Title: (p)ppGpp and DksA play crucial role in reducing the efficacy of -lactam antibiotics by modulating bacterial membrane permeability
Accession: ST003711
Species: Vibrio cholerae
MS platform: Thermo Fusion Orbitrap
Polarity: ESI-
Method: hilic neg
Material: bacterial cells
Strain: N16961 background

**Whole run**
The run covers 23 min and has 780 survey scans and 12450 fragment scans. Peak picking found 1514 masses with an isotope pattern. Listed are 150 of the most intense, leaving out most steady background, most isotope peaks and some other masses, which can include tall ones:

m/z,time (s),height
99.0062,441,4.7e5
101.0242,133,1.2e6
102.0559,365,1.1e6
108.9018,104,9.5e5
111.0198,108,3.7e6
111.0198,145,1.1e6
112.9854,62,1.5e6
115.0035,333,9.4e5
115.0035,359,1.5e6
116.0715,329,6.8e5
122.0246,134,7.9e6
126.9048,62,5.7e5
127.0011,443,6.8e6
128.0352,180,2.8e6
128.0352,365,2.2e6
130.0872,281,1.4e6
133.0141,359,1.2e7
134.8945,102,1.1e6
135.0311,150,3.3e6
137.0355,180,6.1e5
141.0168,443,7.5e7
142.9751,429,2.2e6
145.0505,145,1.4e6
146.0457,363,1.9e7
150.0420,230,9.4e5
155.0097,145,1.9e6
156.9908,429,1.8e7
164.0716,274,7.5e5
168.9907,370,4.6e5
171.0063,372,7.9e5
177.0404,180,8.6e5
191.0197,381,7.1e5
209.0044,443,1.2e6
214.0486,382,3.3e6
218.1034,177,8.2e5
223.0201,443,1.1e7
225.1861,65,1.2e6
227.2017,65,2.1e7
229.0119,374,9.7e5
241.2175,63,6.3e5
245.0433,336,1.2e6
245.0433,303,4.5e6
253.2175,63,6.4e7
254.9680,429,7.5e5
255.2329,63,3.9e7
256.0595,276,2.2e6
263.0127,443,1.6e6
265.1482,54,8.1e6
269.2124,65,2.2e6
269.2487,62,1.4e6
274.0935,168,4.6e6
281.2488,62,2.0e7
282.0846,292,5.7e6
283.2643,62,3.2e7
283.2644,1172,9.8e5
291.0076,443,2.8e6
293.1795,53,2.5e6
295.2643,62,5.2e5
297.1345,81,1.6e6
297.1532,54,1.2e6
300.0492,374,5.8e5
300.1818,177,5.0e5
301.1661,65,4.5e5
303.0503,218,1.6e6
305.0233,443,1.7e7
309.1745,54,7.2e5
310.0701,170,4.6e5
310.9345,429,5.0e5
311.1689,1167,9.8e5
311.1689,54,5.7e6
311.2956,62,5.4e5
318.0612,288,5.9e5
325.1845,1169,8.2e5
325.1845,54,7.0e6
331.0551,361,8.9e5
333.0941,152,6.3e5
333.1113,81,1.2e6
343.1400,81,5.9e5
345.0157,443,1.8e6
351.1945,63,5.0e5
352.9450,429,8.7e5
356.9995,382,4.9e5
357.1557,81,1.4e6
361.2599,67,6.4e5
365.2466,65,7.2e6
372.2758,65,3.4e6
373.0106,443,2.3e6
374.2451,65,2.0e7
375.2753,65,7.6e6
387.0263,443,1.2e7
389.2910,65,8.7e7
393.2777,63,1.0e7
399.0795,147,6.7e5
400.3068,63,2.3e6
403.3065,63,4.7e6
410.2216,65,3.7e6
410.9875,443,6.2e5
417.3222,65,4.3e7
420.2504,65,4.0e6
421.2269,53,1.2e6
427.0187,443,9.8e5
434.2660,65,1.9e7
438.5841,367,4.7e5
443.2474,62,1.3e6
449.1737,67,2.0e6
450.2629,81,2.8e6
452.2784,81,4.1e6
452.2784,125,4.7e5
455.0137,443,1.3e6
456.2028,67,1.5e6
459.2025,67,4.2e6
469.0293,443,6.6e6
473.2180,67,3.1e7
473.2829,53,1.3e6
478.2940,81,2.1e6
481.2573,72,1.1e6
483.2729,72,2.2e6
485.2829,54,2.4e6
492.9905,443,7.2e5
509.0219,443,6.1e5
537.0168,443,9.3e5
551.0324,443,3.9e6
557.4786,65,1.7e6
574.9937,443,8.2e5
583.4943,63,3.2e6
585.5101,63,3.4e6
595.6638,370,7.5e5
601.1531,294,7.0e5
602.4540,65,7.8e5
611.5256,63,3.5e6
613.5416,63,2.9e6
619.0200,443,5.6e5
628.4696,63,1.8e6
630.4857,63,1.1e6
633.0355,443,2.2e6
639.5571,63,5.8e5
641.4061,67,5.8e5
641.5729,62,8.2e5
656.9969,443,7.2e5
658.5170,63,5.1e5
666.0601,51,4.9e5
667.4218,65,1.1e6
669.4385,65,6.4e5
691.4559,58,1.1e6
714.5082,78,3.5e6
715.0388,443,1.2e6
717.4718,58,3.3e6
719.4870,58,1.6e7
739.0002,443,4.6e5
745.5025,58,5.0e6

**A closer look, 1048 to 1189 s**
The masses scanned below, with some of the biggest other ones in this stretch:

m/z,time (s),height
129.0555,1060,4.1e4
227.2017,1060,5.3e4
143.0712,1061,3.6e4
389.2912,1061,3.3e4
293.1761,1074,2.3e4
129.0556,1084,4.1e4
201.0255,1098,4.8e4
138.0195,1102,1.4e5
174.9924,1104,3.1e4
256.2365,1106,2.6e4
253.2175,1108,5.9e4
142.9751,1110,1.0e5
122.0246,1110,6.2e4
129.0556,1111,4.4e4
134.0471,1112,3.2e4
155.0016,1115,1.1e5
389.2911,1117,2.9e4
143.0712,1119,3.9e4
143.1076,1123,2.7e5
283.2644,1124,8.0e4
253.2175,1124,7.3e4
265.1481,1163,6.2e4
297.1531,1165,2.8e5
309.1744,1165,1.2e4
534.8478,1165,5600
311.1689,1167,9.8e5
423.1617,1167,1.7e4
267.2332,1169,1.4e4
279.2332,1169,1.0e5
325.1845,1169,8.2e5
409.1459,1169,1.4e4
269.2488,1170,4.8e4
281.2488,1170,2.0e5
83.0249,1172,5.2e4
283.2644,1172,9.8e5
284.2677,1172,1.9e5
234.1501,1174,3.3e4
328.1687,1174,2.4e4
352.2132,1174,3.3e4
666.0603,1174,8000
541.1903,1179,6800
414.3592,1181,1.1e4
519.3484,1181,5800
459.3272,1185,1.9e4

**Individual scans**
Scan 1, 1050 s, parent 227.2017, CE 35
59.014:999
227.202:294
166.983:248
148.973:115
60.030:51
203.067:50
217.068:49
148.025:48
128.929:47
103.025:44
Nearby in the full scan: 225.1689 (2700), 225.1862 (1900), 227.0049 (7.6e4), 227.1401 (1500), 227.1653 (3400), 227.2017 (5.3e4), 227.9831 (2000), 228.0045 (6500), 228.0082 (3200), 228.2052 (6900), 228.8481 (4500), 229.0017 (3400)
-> Ion C14H27O2-, likely [M-H]- of C14H28O2; structure open. Likely class: Fatty Acyls.
Ranked candidates for C14H28O2 [M-H]-: Dodecyl acetate, CCCCCCCCCCCCOC(C)=O, p=0.11; Myristic acid, CCCCCCCCCCCCCC(=O)O, p=0.10; something else, p=0.79
Peak assignments: 59.014 = C2H3O2- (C12H24 lost); 227.202 = C14H27O2- precursor

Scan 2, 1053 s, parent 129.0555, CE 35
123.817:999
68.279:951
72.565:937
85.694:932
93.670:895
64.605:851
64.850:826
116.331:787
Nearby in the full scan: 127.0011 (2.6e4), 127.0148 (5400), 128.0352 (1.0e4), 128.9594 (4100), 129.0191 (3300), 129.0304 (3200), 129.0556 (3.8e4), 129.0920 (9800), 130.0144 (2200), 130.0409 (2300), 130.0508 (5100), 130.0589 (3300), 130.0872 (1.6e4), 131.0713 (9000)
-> Ion formula C6H9O3-; adduct and structure open. This scan alone may not settle the call. Some main peaks are unassigned, so the spectrum may be mixed.

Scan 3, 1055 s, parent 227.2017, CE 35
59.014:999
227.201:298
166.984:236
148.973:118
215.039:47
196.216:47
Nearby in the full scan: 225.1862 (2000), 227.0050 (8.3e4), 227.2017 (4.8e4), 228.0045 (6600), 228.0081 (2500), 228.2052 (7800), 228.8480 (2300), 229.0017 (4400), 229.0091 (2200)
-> Ion C14H27O2-, likely [M-H]- of C14H28O2; structure open. Likely class: Fatty Acyls.
Ranked candidates for C14H28O2 [M-H]-: Dodecyl acetate, CCCCCCCCCCCCOC(C)=O, p=0.11; Myristic acid, CCCCCCCCCCCCCC(=O)O, p=0.10; something else, p=0.79
Peak assignments: 59.014 = C2H3O2- (C12H24 lost); 227.201 = C14H27O2- precursor

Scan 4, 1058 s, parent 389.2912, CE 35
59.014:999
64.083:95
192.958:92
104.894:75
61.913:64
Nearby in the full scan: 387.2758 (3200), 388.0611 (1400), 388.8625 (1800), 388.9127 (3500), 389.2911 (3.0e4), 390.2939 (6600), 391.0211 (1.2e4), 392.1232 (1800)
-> Ion formula C21H41O6-; adduct and structure open.
Peak assignments: 59.014 = C2H3O2-

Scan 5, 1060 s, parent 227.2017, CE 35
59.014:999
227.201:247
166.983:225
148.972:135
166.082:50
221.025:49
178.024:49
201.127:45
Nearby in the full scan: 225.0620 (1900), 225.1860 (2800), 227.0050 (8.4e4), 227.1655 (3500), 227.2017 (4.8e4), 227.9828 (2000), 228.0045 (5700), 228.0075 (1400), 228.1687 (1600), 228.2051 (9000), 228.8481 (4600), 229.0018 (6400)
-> Ion C14H27O2-, likely [M-H]- of C14H28O2; structure open. Likely class: Fatty Acyls.
Ranked candidates for C14H28O2 [M-H]-: Dodecyl acetate, CCCCCCCCCCCCOC(C)=O, p=0.11; Myristic acid, CCCCCCCCCCCCCC(=O)O, p=0.10; something else, p=0.79
Peak assignments: 59.014 = C2H3O2- (C12H24 lost); 227.201 = C14H27O2- precursor

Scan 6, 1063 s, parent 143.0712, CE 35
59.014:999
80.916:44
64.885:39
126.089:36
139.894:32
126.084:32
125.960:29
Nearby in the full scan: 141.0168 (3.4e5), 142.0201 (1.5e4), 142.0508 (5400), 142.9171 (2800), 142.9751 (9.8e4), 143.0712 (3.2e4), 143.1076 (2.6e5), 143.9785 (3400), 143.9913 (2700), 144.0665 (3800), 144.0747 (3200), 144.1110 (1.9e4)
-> Ion C7H11O3-, likely [M-H]- of C7H12O3; structure open.
Peak assignments: 59.014 = C2H3O2- (C5H8O lost)

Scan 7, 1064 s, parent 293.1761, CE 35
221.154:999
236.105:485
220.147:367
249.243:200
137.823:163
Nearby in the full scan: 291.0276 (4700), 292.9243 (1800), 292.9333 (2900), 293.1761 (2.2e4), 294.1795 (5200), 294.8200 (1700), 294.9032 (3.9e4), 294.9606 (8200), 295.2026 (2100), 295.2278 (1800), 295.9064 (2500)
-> Ion formula C17H25O4-; adduct and structure open.
Peak assignments: 220.147 = C14H20O2-•; 221.154 = C14H21O2- (C3H4O2 lost); 236.105 = C13H16O4-•

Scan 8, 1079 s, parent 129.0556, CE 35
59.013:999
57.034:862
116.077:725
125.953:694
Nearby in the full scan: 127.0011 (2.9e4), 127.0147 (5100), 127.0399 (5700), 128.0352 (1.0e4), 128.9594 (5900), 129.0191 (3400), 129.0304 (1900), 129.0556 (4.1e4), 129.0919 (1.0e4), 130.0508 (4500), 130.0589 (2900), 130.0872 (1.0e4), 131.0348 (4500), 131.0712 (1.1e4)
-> Ion formula C6H9O3-; adduct and structure open.
Peak assignments: 57.034 = C3H5O- (C3H4O2 lost); 59.013 = C2H3O2- (C4H6O lost)

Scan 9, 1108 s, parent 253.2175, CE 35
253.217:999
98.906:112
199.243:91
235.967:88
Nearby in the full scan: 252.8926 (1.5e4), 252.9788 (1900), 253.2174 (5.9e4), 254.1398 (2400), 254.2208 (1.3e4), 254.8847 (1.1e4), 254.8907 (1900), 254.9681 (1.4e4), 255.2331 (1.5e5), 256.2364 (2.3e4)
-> Ion formula probably C16H29O2-.

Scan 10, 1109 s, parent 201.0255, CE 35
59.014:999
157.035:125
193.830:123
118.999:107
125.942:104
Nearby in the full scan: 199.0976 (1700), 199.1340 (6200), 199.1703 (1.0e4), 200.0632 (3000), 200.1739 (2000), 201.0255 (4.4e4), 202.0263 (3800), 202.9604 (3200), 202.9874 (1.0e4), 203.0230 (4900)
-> Neutral losses: CO2 to 157.035. Ranked ion formulas (unconfirmed): C5H13O4S2- 0.09. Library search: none.

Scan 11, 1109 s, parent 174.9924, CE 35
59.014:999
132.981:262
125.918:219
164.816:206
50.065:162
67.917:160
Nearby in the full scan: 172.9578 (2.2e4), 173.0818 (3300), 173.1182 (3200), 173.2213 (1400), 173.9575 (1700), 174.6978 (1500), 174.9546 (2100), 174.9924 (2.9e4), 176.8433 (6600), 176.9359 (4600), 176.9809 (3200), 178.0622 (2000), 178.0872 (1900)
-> Neutral losses: C2H2O to 132.981. No confident formula. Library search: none.

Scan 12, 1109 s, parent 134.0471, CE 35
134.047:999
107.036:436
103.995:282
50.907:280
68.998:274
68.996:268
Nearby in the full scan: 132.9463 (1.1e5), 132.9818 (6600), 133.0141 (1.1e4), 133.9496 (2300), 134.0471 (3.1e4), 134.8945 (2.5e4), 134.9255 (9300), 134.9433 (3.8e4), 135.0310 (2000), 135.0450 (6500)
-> Ion formula C5H4N5-; adduct and structure open.

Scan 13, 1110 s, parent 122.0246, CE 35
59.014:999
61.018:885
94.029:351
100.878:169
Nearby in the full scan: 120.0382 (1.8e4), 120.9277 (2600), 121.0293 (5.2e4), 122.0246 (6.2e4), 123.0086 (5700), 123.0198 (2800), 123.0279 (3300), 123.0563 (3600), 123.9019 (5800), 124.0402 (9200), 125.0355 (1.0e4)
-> Ion formula C6H4NO2-; adduct and structure open. This scan alone may not settle the call.

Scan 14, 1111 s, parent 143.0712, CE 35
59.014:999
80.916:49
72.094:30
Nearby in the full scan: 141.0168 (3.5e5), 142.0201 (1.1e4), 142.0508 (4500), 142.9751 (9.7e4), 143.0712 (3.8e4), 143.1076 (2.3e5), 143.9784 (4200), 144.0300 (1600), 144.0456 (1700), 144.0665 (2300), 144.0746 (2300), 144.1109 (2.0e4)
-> Ion C7H11O3-, likely [M-H]- of C7H12O3; structure open. The spectrum may be mixed.
Peak assignments: 59.014 = C2H3O2- (C5H8O lost)

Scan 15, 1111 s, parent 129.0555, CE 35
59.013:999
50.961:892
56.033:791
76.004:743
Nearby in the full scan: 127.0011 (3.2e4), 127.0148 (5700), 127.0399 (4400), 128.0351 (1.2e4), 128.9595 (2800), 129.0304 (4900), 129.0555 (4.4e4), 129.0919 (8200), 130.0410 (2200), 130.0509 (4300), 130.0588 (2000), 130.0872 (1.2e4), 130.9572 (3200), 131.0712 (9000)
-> Ion formula probably C6H9O3-. Some main peaks are unassigned, so the spectrum may be mixed.

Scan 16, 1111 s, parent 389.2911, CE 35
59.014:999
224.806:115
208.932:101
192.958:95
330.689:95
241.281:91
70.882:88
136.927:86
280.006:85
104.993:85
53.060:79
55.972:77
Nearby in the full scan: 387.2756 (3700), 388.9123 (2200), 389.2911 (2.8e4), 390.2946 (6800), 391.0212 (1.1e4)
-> Ion formula probably C21H41O6-.
Peak assignments: 59.014 = C2H3O2-

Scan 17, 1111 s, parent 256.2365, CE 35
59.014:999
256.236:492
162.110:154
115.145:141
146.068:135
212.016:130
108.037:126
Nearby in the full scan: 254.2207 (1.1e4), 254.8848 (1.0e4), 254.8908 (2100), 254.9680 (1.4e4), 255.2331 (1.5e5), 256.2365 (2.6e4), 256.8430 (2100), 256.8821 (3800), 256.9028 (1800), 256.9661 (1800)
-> Ion formula C16H31O2-; adduct and structure open. What was isolated is the M+1 isotope of that ion.

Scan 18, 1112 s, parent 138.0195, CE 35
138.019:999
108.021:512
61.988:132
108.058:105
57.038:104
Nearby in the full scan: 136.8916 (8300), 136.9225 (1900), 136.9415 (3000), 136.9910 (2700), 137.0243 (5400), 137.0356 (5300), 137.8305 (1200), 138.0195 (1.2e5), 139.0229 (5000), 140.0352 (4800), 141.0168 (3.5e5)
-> Ion formula C6H4NO3-; adduct and structure open.

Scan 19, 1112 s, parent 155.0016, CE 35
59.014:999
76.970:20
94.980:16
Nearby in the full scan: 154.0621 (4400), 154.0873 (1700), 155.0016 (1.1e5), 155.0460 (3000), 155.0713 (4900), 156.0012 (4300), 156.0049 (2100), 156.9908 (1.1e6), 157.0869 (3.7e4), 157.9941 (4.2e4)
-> Ion formula probably C3H7O5S-. The call may need more than this one scan.
Ranked candidates for C3H8O5S [M-H]-: LLQ, O=S(=O)(O)CC(O)CO, p=0.45; 2,2-dihydroxypropane-1-sulfonic acid, CC(O)(O)CS(=O)(=O)O, p=0.03; something else, p=0.52
Peak assignments: 59.014 = C2H3O2- (CH4O3S lost)

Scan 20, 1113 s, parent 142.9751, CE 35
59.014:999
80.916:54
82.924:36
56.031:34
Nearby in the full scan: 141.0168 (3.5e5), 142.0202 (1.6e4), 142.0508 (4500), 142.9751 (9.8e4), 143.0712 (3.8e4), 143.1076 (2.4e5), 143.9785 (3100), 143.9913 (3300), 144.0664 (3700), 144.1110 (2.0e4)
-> Ion formula probably C2H4ClO5-. This ion alone may not settle the call. The spectrum may be mixed.

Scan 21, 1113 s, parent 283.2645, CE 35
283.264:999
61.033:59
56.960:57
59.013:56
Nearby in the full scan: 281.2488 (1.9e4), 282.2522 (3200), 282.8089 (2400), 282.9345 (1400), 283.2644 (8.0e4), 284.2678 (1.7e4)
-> Ion C18H35O2-, likely [M-H]- of C18H36O2; structure open.

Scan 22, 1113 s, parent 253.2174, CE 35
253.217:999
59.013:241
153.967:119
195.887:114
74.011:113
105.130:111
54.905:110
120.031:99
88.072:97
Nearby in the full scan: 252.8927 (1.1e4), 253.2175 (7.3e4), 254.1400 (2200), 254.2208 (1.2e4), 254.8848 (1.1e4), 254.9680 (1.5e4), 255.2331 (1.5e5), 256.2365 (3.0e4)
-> Ion formula C16H29O2-; adduct and structure open.

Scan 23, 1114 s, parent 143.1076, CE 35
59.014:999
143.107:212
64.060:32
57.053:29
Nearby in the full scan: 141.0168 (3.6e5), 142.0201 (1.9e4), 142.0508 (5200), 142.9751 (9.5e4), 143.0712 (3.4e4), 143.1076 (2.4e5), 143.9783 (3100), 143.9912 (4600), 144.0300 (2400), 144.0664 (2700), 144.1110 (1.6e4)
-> Ion C8H15O2-, likely [M-H]- of C8H16O2; structure open.
Ranked candidates for C8H16O2 [M-H]-: Hexyl acetate, CCCCCCOC(C)=O, p=0.25; something else, p=0.75
Peak assignments: 59.014 = C2H3O2- (C6H12 lost); 143.107 = C8H15O2- precursor

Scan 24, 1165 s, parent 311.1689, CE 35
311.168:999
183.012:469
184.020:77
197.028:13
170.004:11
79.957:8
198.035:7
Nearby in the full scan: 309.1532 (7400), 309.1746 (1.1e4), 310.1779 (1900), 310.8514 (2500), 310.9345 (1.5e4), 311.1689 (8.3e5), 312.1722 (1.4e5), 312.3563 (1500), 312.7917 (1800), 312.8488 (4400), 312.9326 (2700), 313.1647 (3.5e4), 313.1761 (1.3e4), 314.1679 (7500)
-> Ion formula C17H27O3S-; adduct and structure open. Likely class: Benzene and substituted derivatives.
Peak assignments: 183.012 = C8H7O3S- (C9H20 lost); 184.020 = C8H8O3S-•; 311.168 = C17H27O3S- precursor

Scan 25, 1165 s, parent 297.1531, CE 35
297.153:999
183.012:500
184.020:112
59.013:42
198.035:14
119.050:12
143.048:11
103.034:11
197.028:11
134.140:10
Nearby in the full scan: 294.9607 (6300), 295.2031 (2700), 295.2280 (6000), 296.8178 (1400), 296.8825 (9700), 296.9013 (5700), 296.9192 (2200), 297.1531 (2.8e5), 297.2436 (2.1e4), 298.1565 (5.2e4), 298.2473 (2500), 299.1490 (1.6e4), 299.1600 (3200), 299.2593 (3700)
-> Ion C16H25O3S-, likely [M-H]- of C16H26O3S; structure open. Likely class: Benzene and substituted derivatives.
Ranked candidates for C16H26O3S [M-H]-: 4-decan-3-ylbenzenesulfonic acid, CCCCCCCC(CC)c1ccc(S(=O)(=O)O)cc1, p=0.09; 4-decan-2-ylbenzenesulfonic acid, CCCCCCCCC(C)c1ccc(S(=O)(=O)O)cc1, p=0.07; 4-decylbenzenesulfonic acid, CCCCCCCCCCc1ccc(S(=O)(=O)O)cc1, p=0.05; 4-decan-5-ylbenzenesulfonic acid, CCCCCC(CCCC)c1ccc(S(=O)(=O)O)cc1, p=0.04; C10-LAS, CCCCCCC(CCC)c1ccc(S(=O)(=O)O)cc1, p=0.04; something else, p=0.71
Peak assignments: 59.013 = C2H3O2-; 183.012 = C8H7O3S- (C8H18 lost); 184.020 = C8H8O3S-•; 297.153 = C16H25O3S- precursor

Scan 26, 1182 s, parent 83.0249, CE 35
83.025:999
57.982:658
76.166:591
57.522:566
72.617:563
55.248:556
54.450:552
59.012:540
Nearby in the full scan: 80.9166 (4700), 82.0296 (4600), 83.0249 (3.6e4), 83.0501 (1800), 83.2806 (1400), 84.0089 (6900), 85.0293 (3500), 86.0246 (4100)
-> Ion formula C3H3N2O-; adduct and structure open. This scan alone may not settle the call. Some main peaks are unassigned, so the spectrum may be mixed.

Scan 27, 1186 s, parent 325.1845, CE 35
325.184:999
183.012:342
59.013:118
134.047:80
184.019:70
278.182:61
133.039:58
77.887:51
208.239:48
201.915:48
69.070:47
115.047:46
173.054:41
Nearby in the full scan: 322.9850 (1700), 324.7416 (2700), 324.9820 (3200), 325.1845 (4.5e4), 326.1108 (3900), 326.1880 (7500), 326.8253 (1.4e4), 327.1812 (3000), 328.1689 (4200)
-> Ion C18H29O3S-, likely [M-H]- of C18H30O3S; structure open. Likely class: Benzene and substituted derivatives. This scan alone may not settle the call.
Ranked candidates for C18H30O3S [M-H]-: 4-dodecan-3-ylbenzenesulfonic acid, CCCCCCCCCC(CC)c1ccc(S(=O)(=O)O)cc1, p=0.15; 4-dodecan-2-ylbenzenesulfonic acid, CCCCCCCCCCC(C)c1ccc(S(=O)(=O)O)cc1, p=0.10; Dodecylbenzenesulfonic acid, CCCCCCCCCCCCc1ccc(S(=O)(=O)O)cc1, p=0.10; 4-dodecan-4-ylbenzenesulfonic acid, CCCCCCCCC(CCC)c1ccc(S(=O)(=O)O)cc1, p=0.03; 4-dodecan-5-ylbenzenesulfonic acid, CCCCCCCC(CCCC)c1ccc(S(=O)(=O)O)cc1, p=0.03; something else, p=0.59
Peak assignments: 59.013 = C2H3O2-; 69.070 = C5H9-; 183.012 = C8H7O3S- (C10H22 lost); 184.019 = C8H8O3S-•; 325.184 = C18H29O3S- precursor

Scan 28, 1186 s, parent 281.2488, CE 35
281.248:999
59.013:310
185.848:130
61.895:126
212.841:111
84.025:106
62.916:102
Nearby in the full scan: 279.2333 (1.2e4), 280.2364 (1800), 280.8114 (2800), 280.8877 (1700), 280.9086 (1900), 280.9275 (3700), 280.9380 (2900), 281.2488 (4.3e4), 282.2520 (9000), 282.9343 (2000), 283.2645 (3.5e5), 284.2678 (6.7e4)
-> Ion formula probably C18H33O2-.

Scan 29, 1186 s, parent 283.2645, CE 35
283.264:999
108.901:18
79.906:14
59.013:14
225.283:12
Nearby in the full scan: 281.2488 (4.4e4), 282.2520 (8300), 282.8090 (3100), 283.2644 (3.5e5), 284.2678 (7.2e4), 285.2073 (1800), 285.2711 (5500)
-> Ion C18H35O2-, likely [M-H]- of C18H36O2; structure open.

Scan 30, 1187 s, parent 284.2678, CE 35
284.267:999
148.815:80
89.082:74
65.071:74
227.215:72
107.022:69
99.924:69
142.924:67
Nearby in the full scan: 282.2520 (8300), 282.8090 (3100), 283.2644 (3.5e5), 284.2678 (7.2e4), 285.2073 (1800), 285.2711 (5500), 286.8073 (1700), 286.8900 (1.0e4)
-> Ion formula probably C18H35O2-. What was isolated is the M+1 isotope of that ion.

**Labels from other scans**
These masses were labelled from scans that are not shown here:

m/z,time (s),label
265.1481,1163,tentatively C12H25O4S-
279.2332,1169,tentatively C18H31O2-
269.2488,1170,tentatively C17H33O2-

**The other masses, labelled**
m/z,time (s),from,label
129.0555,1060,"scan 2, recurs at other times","probably C6H9O3- (the spectrum may be mixed) (perhaps background, or a peak's tail)"
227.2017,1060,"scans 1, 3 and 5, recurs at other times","probably C14H28O2 [M-H]- (perhaps background, or a peak's tail)"
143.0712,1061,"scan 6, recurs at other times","probably C7H12O3 [M-H]- (perhaps background, or a peak's tail)"
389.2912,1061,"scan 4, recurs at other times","C21H41O6- (perhaps background, or a peak's tail)"
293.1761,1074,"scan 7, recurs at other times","C17H25O4- (perhaps background, or a peak's tail)"
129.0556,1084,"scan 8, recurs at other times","C6H9O3- (perhaps background, or a peak's tail)"
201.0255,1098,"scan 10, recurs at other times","unknown (perhaps background, or a peak's tail)"
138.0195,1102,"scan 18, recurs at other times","probably C6H4NO3- (perhaps background, or a peak's tail)"
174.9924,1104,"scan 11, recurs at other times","unknown (perhaps background, or a peak's tail)"
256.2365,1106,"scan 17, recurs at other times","perhaps an isotope peak of C16H31O2- (perhaps background, or a peak's tail)"
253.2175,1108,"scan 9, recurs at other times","tentatively C16H29O2- (perhaps background, or a peak's tail)"
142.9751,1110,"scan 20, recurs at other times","tentatively C2H4ClO5- (the spectrum may be mixed) (perhaps background, or a peak's tail)"
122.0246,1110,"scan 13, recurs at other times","probably C6H4NO2- (perhaps background, or a peak's tail)"
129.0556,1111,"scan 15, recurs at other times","tentatively C6H9O3- (the spectrum may be mixed) (perhaps background, or a peak's tail)"
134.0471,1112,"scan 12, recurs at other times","probably C5H4N5- (perhaps background, or a peak's tail)"
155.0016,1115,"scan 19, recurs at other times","tentatively C3H7O5S- (perhaps background, or a peak's tail)"
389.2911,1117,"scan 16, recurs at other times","tentatively C21H41O6- (perhaps background, or a peak's tail)"
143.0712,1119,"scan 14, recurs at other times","probably C7H12O3 [M-H]- (the spectrum may be mixed) (perhaps background, or a peak's tail)"
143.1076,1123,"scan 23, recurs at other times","probably C8H16O2 [M-H]- (perhaps background, or a peak's tail)"
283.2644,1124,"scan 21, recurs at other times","probably C18H36O2 [M-H]- (perhaps background, or a peak's tail)"
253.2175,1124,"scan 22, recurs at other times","probably C16H29O2- (perhaps background, or a peak's tail)"
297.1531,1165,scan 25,probably C16H26O3S [M-H]-
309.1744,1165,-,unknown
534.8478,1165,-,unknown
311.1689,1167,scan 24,C17H27O3S-
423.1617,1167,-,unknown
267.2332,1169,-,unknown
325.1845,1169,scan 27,probably C18H30O3S [M-H]-
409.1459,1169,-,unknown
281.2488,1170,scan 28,tentatively C18H33O2-
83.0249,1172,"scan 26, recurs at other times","probably C3H3N2O- (the spectrum may be mixed) (perhaps background, or a peak's tail)"
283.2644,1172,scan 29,probably C18H36O2 [M-H]-
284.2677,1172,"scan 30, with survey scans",probably an isotope peak of 283.2644
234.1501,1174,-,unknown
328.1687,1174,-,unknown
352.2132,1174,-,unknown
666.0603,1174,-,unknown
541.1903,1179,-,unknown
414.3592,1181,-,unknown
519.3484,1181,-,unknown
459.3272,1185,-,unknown